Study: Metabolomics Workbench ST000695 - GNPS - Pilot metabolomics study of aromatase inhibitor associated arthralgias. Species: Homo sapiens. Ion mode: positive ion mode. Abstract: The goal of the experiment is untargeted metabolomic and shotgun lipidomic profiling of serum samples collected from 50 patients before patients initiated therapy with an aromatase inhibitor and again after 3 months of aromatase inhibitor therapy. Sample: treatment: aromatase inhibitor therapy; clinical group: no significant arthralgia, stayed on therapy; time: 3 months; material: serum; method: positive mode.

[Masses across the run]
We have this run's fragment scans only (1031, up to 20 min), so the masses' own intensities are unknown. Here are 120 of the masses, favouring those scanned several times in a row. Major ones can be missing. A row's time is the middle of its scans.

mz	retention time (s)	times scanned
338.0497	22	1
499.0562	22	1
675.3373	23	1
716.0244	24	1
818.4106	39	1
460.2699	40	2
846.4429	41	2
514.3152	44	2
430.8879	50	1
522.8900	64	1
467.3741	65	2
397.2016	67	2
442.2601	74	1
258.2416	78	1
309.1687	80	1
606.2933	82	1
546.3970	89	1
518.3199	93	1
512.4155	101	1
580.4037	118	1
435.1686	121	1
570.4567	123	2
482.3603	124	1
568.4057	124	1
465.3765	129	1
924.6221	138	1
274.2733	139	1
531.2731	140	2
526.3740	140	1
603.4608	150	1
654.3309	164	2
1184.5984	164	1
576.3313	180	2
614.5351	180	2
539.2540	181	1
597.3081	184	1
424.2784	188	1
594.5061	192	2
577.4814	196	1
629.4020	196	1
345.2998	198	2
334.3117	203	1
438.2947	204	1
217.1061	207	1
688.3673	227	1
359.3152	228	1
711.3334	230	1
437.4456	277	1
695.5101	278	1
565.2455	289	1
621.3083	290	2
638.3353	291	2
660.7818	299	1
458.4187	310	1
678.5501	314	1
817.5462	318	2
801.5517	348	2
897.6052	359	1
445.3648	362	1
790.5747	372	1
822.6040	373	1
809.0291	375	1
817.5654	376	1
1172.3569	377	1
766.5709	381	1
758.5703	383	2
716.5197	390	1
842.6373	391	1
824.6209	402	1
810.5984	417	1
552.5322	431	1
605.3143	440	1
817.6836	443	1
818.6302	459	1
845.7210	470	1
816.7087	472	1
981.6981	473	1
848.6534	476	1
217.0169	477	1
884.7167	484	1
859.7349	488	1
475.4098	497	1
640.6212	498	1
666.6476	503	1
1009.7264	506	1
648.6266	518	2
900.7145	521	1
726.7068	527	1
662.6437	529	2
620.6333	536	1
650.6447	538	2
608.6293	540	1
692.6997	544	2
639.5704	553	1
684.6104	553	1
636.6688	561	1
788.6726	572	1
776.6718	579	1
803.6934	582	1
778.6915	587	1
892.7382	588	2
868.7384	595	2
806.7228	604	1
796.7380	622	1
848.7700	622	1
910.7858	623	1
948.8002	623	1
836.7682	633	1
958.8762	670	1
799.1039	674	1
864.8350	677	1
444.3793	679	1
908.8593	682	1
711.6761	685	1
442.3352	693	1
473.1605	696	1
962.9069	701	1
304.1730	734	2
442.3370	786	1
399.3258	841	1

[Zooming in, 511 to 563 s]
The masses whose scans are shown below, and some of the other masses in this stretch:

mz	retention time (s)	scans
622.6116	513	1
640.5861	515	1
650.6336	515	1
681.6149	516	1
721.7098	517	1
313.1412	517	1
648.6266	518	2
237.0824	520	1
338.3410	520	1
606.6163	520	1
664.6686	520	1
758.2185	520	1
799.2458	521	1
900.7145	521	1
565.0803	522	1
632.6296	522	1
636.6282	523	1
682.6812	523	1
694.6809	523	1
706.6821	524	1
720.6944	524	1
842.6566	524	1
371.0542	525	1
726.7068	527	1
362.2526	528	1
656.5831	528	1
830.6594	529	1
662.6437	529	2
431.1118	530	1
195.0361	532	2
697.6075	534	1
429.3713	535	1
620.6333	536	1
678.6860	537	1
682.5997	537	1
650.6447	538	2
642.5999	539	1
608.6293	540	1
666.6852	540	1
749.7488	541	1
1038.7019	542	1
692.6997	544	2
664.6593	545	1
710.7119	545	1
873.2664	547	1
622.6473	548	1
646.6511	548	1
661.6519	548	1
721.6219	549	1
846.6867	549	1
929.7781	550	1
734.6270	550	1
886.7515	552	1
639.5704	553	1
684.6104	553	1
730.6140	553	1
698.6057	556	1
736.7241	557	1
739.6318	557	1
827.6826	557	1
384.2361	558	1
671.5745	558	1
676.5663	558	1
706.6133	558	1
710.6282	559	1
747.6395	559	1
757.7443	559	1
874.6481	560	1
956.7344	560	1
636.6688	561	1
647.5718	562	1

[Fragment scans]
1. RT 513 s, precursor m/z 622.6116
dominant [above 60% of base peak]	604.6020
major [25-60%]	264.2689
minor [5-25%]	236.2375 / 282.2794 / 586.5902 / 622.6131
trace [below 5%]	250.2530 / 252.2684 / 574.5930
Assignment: Level 3: Cer 18:1;O2/22:0 | C40H79NO3 | [M+H]+. Double-bond positions are not determined.
Assigned peaks:
  236.2375 C16H30N+
  264.2689 C18H34N+
  282.2794 C18H36NO+
  586.5902 C40H76NO+ (loss of 2 H2O)
  604.6020 C40H78NO2+ (loss of H2O)
  622.6131 precursor

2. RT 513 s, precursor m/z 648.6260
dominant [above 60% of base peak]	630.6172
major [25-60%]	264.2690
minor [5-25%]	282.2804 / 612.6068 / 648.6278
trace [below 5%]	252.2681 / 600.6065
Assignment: The fragments point to ceramide: Cer 18:1;O2/24:1, C42H81NO3, [M+H]+.
Assigned peaks:
  264.2690 C18H34N+
  282.2804 C18H36NO+
  612.6068 C42H78NO+ (loss of 2 H2O)
  630.6172 C42H80NO2+ (loss of H2O)
  648.6278 precursor

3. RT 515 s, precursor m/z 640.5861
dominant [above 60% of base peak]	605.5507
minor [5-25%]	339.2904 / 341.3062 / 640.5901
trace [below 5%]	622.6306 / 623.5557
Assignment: C39H78NO5+; most likely C39H74O5 as [M+NH4]+. No structure assigned. Estimated probability 1.00. Likely class: Glycerolipids.
Assigned peaks:
  339.2904 C21H39O3+
  341.3062 C21H41O3+
  605.5507 C39H73O4+ (loss of H2O + NH3)
  640.5901 precursor

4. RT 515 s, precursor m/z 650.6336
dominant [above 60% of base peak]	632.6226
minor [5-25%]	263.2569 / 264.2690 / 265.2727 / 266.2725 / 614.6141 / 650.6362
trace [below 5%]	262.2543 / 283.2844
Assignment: Tentative composition C42H82NO3+. The selected precursor is its M+2 isotope peak.

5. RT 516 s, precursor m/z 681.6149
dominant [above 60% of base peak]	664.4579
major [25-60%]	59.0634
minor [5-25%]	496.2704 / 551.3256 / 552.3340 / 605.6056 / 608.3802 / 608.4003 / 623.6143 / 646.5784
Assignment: Composition C41H81N2O5+; not identified further. Another ion of the same compound would help confirm this.

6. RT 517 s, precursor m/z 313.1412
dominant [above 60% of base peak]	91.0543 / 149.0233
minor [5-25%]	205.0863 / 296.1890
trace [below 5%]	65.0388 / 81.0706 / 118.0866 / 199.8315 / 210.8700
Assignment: [M+H]+ of C19H20O4; probably Benzyl butyl phthalate, CCCCOC(=O)c1ccccc1C(=O)OCc1ccccc1 or a near isomer. Estimated probability 0.80. Likely class: Benzene and substituted derivatives.
Possible structures for C19H20O4 [M+H]+ (probability):
  Benzyl butyl phthalate, CCCCOC(=O)c1ccccc1C(=O)OCc1ccccc1 (44%)
  other (56%)
Assigned peaks:
  81.0706 C6H9+
  91.0543 C7H7+
  149.0233 C8H5O3+ (loss of C11H16O)
  205.0863 C12H13O3+ (loss of C7H8O)

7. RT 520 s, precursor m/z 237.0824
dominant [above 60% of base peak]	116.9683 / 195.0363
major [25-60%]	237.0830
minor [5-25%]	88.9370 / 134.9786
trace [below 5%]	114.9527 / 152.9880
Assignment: Likely inorganic or metal-containing ion. Estimated probability 0.93.

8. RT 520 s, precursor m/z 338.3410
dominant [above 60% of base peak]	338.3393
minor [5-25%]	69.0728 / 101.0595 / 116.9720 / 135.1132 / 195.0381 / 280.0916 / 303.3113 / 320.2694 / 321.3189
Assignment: Tentative composition C22H44NO+.

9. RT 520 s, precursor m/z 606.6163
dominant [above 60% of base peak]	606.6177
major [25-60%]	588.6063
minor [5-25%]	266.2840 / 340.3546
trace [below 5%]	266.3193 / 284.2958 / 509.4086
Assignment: Composition C40H80NO2+; not identified further. Estimated probability 1.00. Likely class: Sphingolipids.
Possible structures for C40H79NO2 [M+H]+ (probability):
  N-[(E,2S,3R)-3-hydroxyoctadec-4-en-2-yl]docosanamide, CCCCCCCCCCCCCC=CC(O)C(C)NC(=O)CCCCCCCCCCCCCCCCCCCCC (43%)
  CCCCCCCCCCCCCC=CC(O)CCNC(=O)CCCCCCCCCCCCCCCCCCCCC (in silico) (3%)
  CCCCCCCCCCCCCC=CCC(CO)NC(=O)CCCCCCCCCCCCCCCCCCCCC (in silico) (3%)
  other (51%)
Assigned peaks:
  266.2840 C18H36N+
  284.2958 C18H38NO+
  588.6063 C40H78NO+ (loss of H2O)
  606.6177 precursor

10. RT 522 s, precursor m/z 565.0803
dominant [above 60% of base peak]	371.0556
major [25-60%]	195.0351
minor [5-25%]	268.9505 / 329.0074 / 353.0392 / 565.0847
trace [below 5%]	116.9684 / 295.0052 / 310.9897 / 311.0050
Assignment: Ranked ion formulas (unconfirmed): C16H27N2O16P2+ 0.08.

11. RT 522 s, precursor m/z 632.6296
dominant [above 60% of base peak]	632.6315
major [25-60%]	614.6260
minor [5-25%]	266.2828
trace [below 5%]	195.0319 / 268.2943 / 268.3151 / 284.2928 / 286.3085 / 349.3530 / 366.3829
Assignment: Composition C42H82NO2+; not identified further. Estimated probability 1.00.
Assigned peaks:
  266.2828 C18H36N+
  284.2928 C18H38NO+
  614.6260 C42H80NO+ (loss of H2O)
  632.6315 precursor

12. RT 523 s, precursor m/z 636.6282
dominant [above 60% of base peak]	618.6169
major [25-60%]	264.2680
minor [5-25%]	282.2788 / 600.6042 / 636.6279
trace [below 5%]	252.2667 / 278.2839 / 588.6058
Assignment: [M+H]+ of Cer 18:1;O2/23:0, C41H81NO3 (rule-based lipid annotation).
Assigned peaks:
  264.2680 C18H34N+
  282.2788 C18H36NO+
  600.6042 C41H78NO+ (loss of 2 H2O)
  618.6169 C41H80NO2+ (loss of H2O)
  636.6279 precursor

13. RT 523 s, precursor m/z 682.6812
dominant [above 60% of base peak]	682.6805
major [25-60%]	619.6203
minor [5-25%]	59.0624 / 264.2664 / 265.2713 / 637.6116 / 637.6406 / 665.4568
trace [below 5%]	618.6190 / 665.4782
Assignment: Ranked ion formulas (unconfirmed): C47H88NO+ 0.09.

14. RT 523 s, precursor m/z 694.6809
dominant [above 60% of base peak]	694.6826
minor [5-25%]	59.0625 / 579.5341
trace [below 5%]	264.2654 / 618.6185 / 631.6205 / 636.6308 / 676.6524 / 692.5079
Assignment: Likely inorganic or metal-containing ion. Estimated probability 0.80.

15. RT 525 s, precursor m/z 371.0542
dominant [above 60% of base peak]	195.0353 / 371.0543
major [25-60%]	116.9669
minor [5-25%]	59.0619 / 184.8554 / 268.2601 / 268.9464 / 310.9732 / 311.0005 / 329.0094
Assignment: Likely metal adduct ion. Estimated probability 0.78.

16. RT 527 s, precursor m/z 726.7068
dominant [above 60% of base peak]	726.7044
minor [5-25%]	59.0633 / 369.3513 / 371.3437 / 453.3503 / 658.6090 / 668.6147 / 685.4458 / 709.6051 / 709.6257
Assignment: Level 3: CE 22:0 | C49H88O2 | [M+NH4]+.
Assigned peaks:
  369.3513 C27H45+

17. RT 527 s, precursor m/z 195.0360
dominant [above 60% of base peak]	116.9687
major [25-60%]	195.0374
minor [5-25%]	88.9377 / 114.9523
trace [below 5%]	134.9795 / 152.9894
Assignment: Likely inorganic or metal-containing ion. Estimated probability 0.80.

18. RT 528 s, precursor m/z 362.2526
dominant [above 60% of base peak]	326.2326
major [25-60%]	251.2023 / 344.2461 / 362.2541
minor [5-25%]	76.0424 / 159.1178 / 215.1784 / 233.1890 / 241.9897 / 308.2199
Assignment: C18H36NO6+; most likely C18H35NO6 as [M+H]+. No structure assigned. Estimated probability 0.97. Likely class: Carboxylic acids and derivatives.
Possible structures for C18H35NO6 [M+H]+ (probability):
  O=C(O)CNC(=O)CCCCCCCC(O)C(O)CCCCCCO (in silico) (19%)
  other (81%)
Assigned peaks:
  159.1178 C12H15+
  215.1784 C16H23+
  233.1890 C16H25O+
  251.2023 C16H27O2+
  326.2326 C18H32NO4+ (loss of 2 H2O)
  344.2461 C18H34NO5+ (loss of H2O)
  362.2541 precursor

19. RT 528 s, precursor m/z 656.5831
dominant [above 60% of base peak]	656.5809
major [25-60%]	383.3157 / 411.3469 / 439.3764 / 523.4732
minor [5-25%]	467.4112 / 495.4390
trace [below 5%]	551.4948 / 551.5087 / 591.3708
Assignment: triacylglycerol; TG 36:0; C39H74O6; [M+NH4]+.
Assigned peaks:
  383.3157 C23H43O4+
  411.3469 C25H47O4+
  439.3764 C27H51O4+
  467.4112 C29H55O4+ (loss of C10H23NO2)
  495.4390 C31H59O4+ (loss of C8H19NO2)
  523.4732 C33H63O4+ (loss of C6H15NO2)
  656.5809 precursor

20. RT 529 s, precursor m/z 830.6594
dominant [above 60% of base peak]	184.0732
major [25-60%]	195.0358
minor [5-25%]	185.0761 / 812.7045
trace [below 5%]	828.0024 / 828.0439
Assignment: phosphatidylcholine; PC 39:1; C47H92NO8P; [M+H]+.
Assigned peaks:
  184.0732 C5H15NO4P+

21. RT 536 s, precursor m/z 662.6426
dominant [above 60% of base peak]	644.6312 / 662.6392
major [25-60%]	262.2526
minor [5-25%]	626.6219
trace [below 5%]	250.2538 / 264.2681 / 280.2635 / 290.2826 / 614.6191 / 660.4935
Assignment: C43H84NO3+; most likely C43H83NO3 as [M+H]+. No structure assigned. Estimated probability 0.98.
Assigned peaks:
  262.2526 C18H32N+
  280.2635 C18H34NO+
  626.6219 C43H80NO+ (loss of 2 H2O)
  644.6312 C43H82NO2+ (loss of H2O)
  662.6392 precursor

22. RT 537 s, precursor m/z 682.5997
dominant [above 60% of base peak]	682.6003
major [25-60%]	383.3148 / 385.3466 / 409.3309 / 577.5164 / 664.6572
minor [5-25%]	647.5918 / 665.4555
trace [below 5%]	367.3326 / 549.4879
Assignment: triacylglycerol; TG 38:1; C41H76O6; [M+NH4]+.
Assigned peaks:
  383.3148 C23H43O4+
  409.3309 C25H45O4+
  549.4879 C35H65O4+ (loss of C6H15NO2)
  577.5164 C37H69O4+ (loss of C4H11NO2)
  682.6003 precursor

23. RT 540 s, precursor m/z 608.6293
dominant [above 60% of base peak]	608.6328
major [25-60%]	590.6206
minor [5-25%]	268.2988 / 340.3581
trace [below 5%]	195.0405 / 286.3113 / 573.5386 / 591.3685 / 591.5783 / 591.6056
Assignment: C40H82NO2+; most likely C40H81NO2 as [M+H]+. No structure assigned. Estimated probability 0.99. Likely class: Fatty Acyls.
Assigned peaks:
  268.2988 C18H38N+
  286.3113 C18H40NO+
  340.3581 C22H46NO+
  590.6206 C40H80NO+ (loss of H2O)
  591.6056 C40H79O2+ (loss of NH3)
  608.6328 precursor

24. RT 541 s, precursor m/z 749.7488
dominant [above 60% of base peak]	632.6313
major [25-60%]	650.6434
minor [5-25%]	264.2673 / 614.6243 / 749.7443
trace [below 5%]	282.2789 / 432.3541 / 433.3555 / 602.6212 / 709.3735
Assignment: Lipid Cer 48:2;O2 (C48H93NO3, [M+NH4]+); chains and positions are not fixed. Estimated probability 0.91.
Assigned peaks:
  264.2673 C18H34N+
  632.6313 C42H82NO2+ (loss of C6H15NO)
  650.6434 C42H84NO3+ (loss of C6H13N)
  749.7443 precursor

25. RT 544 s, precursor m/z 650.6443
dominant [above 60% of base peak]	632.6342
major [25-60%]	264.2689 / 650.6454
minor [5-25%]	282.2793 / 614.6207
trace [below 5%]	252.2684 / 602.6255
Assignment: Lipid: Cer 18:1;O2/24:0 (C42H83NO3, [M+H]+).
Assigned peaks:
  264.2689 C18H34N+
  282.2793 C18H36NO+
  614.6207 C42H80NO+ (loss of 2 H2O)
  632.6342 C42H82NO2+ (loss of H2O)
  650.6454 precursor

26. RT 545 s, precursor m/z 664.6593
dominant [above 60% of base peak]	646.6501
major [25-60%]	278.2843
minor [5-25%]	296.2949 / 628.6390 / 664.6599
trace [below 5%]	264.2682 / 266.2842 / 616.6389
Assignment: C43H86NO3+; most likely C43H85NO3 as [M+H]+. No structure assigned. Estimated probability 0.99. Likely class: Sphingolipids.
Assigned peaks:
  264.2682 C18H34N+
  278.2843 C19H36N+
  296.2949 C19H38NO+
  628.6390 C43H82NO+ (loss of 2 H2O)
  646.6501 C43H84NO2+ (loss of H2O)
  664.6599 precursor

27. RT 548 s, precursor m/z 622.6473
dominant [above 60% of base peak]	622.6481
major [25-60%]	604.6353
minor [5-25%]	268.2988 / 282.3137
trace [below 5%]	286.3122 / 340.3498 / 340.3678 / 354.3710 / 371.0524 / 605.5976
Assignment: C41H84NO2+; most likely C41H83NO2 as [M+H]+. No structure assigned. Estimated probability 0.96.
Possible structures for C41H83NO2 [M+H]+ (probability):
  CCCCCCCCCCCCCCCCCCCCCCC(=O)NC(C)C(O)CCCCCCCCCCCCCCC (in silico) (11%)
  other (89%)
Assigned peaks:
  268.2988 C18H38N+
  282.3137 C19H40N+
  286.3122 C18H40NO+
  354.3710 C23H48NO+
  604.6353 C41H82NO+ (loss of H2O)
  622.6481 precursor

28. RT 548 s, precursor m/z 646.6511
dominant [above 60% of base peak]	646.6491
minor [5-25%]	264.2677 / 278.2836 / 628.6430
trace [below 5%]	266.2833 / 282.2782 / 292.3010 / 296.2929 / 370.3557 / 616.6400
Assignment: Elutes with scan 26, and the two masses fit one molecule, C43H85NO3, as [M+H]+ there and [M+H-H2O]+ here. So this ion is probably C43H84NO2+.
Assigned peaks:
  264.2677 C18H34N+
  266.2833 C18H36N+
  278.2836 C19H36N+
  282.2782 C18H36NO+
  292.3010 C20H38N+
  296.2929 C19H38NO+
  616.6400 C42H82NO+ (loss of CH2O)
  628.6430 C43H82NO+ (loss of H2O)
  646.6491 precursor

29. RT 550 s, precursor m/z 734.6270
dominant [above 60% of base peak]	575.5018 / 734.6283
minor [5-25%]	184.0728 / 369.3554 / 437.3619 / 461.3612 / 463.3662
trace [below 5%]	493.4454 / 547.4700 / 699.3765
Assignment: [M+NH4]+ of TG 42:3, C45H80O6 (rule-based lipid annotation). Sum composition; the individual chains are not resolved.
Assigned peaks:
  369.3554 C27H45+
  437.3619 C27H49O4+
  461.3612 C29H49O4+
  547.4700 C35H63O4+ (loss of C10H21NO2)
  575.5018 C37H67O4+ (loss of C8H17NO2)
  734.6283 precursor

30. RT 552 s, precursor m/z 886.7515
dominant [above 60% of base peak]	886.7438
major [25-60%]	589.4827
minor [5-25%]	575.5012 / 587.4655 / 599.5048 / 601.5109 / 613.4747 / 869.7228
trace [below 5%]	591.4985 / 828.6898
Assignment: Composition C55H100NO7+; not identified further. Estimated probability 0.98. Likely class: Glycerolipids.
Assigned peaks:
  575.5012 C37H67O4+
  587.4655 C37H63O5+
  589.4827 C37H65O5+
  591.4985 C37H67O5+
  599.5048 C39H67O4+
  869.7228 C55H97O7+ (loss of NH3)
  886.7438 precursor

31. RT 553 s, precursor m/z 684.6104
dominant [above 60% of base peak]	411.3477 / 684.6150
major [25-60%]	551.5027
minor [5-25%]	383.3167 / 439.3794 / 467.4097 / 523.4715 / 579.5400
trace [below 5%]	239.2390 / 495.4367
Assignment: [M+NH4]+ of TG 38:0, C41H78O6 (rule-based lipid annotation).
Assigned peaks:
  239.2390 C16H31O+
  383.3167 C23H43O4+
  411.3477 C25H47O4+
  439.3794 C27H51O4+
  467.4097 C29H55O4+
  523.4715 C33H63O4+ (loss of C8H19NO2)
  551.5027 C35H67O4+ (loss of C6H15NO2)
  579.5400 C37H71O4+ (loss of C4H11NO2)
  684.6150 precursor

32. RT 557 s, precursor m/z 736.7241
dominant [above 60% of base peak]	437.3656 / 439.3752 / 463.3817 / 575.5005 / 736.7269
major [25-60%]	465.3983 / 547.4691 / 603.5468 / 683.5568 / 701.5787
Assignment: No annotation.

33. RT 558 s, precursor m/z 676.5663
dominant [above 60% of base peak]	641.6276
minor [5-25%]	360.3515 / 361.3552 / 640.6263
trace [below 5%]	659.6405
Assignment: Likely inorganic or metal-containing ion. Estimated probability 0.80.

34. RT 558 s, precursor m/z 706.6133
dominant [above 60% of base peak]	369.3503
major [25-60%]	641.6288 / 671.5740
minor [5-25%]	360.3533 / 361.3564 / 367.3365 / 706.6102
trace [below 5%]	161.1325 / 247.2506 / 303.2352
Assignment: Lipid CE 20:4;O (C47H76O3, [M+NH4]+); chains and positions are not fixed. Estimated probability 0.91.
Assigned peaks:
  161.1325 C12H17+
  303.2352 C20H31O2+
  367.3365 C27H43+
  369.3503 C27H45+
  671.5740 C47H75O2+ (loss of H2O + NH3)
  706.6102 precursor

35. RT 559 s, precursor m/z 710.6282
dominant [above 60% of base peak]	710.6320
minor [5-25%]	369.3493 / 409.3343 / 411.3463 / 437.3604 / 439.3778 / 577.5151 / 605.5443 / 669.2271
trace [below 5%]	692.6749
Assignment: Composition C43H84NO6+; not identified further. Estimated probability 1.00. Likely class: Glycerolipids.
Assigned peaks:
  369.3493 C27H45+
  409.3343 C25H45O4+
  411.3463 C25H47O4+
  437.3604 C27H49O4+
  439.3778 C27H51O4+
  577.5151 C37H69O4+ (loss of C6H15NO2)
  710.6320 precursor

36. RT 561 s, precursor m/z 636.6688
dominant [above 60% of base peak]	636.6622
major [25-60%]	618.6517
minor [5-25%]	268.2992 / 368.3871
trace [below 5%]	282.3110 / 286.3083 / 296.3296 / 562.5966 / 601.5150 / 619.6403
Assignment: Tentatively N-[(2S,3R)-3-hydroxyoctadecan-2-yl]tetracosanamide, CCCCCCCCCCCCCCCCCCCCCCCC(=O)NC(C)C(O)CCCCCCCCCCCCCCC or a related isomer (C42H85NO2, [M+H]+). Estimated probability 0.53.
Assigned peaks:
  268.2992 C18H38N+
  286.3083 C18H40NO+
  296.3296 C20H42N+
  368.3871 C24H50NO+
  618.6517 C42H84NO+ (loss of H2O)
  636.6622 precursor

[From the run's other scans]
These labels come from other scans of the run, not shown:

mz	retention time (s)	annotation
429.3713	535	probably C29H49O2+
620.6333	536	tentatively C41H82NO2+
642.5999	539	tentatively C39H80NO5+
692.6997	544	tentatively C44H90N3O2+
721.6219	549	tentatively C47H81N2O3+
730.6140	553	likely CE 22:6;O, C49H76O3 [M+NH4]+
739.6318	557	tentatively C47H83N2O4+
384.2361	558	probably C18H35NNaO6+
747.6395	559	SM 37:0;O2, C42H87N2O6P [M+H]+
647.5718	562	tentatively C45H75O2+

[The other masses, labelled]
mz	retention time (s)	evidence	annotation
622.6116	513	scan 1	Cer 18:1;O2/22:0, C40H79NO3 [M+H]+
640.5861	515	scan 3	probably C39H74O5 [M+NH4]+
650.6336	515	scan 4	perhaps an isotope peak of C42H82NO3+
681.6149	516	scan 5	probably C41H81N2O5+
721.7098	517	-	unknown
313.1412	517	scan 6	likely Benzyl butyl phthalate or an isomer, C19H20O4 [M+H]+, usually a lab contaminant
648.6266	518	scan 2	Cer 18:1;O2/24:1, C42H81NO3 [M+H]+
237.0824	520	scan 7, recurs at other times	probably an inorganic or metal-containing ion (perhaps background, or a peak's tail)
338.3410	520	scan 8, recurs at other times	tentatively C22H44NO+ (perhaps background, or a peak's tail)
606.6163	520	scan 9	C40H80NO2+
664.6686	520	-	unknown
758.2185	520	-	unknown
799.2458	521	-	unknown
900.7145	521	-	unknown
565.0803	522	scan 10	unknown
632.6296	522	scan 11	C42H82NO2+
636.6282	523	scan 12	Cer 18:1;O2/23:0, C41H81NO3 [M+H]+
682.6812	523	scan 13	unknown
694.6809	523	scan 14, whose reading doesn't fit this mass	unknown
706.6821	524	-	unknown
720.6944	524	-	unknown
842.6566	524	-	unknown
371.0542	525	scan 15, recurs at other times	probably a metal adduct ion (perhaps background, or a peak's tail)
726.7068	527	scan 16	CE 22:0, C49H88O2 [M+NH4]+
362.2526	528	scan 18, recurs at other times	probably C18H35NO6 [M+H]+ (perhaps background, or a peak's tail)
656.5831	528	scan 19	TG 36:0, C39H74O6 [M+NH4]+
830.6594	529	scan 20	PC 39:1, C47H92NO8P [M+H]+
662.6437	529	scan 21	probably C43H83NO3 [M+H]+
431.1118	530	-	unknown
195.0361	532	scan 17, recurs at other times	probably an inorganic or metal-containing ion (perhaps background, or a peak's tail)
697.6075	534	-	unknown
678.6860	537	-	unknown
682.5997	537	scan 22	TG 38:1, C41H76O6 [M+NH4]+
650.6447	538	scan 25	Cer 18:1;O2/24:0, C42H83NO3 [M+H]+
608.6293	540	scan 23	probably C40H81NO2 [M+H]+
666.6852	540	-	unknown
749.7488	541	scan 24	Cer 48:2;O2, C48H93NO3 [M+NH4]+
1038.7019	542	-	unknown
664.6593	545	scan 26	probably C43H85NO3 [M+H]+
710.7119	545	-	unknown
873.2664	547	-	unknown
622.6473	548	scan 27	probably C41H83NO2 [M+H]+
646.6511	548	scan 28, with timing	probably [M+H-H2O]+ of the molecule that gives 664.6593 (C43H85NO3)
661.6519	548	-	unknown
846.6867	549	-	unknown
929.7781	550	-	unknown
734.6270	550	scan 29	TG 42:3, C45H80O6 [M+NH4]+
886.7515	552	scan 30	C55H100NO7+
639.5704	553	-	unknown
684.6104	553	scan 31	TG 38:0, C41H78O6 [M+NH4]+
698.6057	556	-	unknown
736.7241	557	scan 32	unknown
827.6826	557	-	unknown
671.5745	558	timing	probably [M+H-H2O]+ of the molecule that gives 706.6133 (CE 20:4;O)
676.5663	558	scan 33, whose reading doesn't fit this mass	unknown
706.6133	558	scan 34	CE 20:4;O, C47H76O3 [M+NH4]+
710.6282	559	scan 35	C43H84NO6+
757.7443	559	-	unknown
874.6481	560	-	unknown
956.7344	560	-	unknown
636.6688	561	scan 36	tentatively N-[(2S,3R)-3-hydroxyoctadecan-2-yl]tetracosanamide or an isomer, C42H85NO2 [M+H]+

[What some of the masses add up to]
- At 545 s, 2 masses probably come from one molecule, C43H85NO3: 664.6593 [M+H]+ and 646.6511 [M+H-H2O]+.
- At 558 s, 2 masses probably come from one molecule, CE 20:4;O (C47H76O3): 706.6133 [M+NH4]+ and 671.5745 [M+H-H2O]+.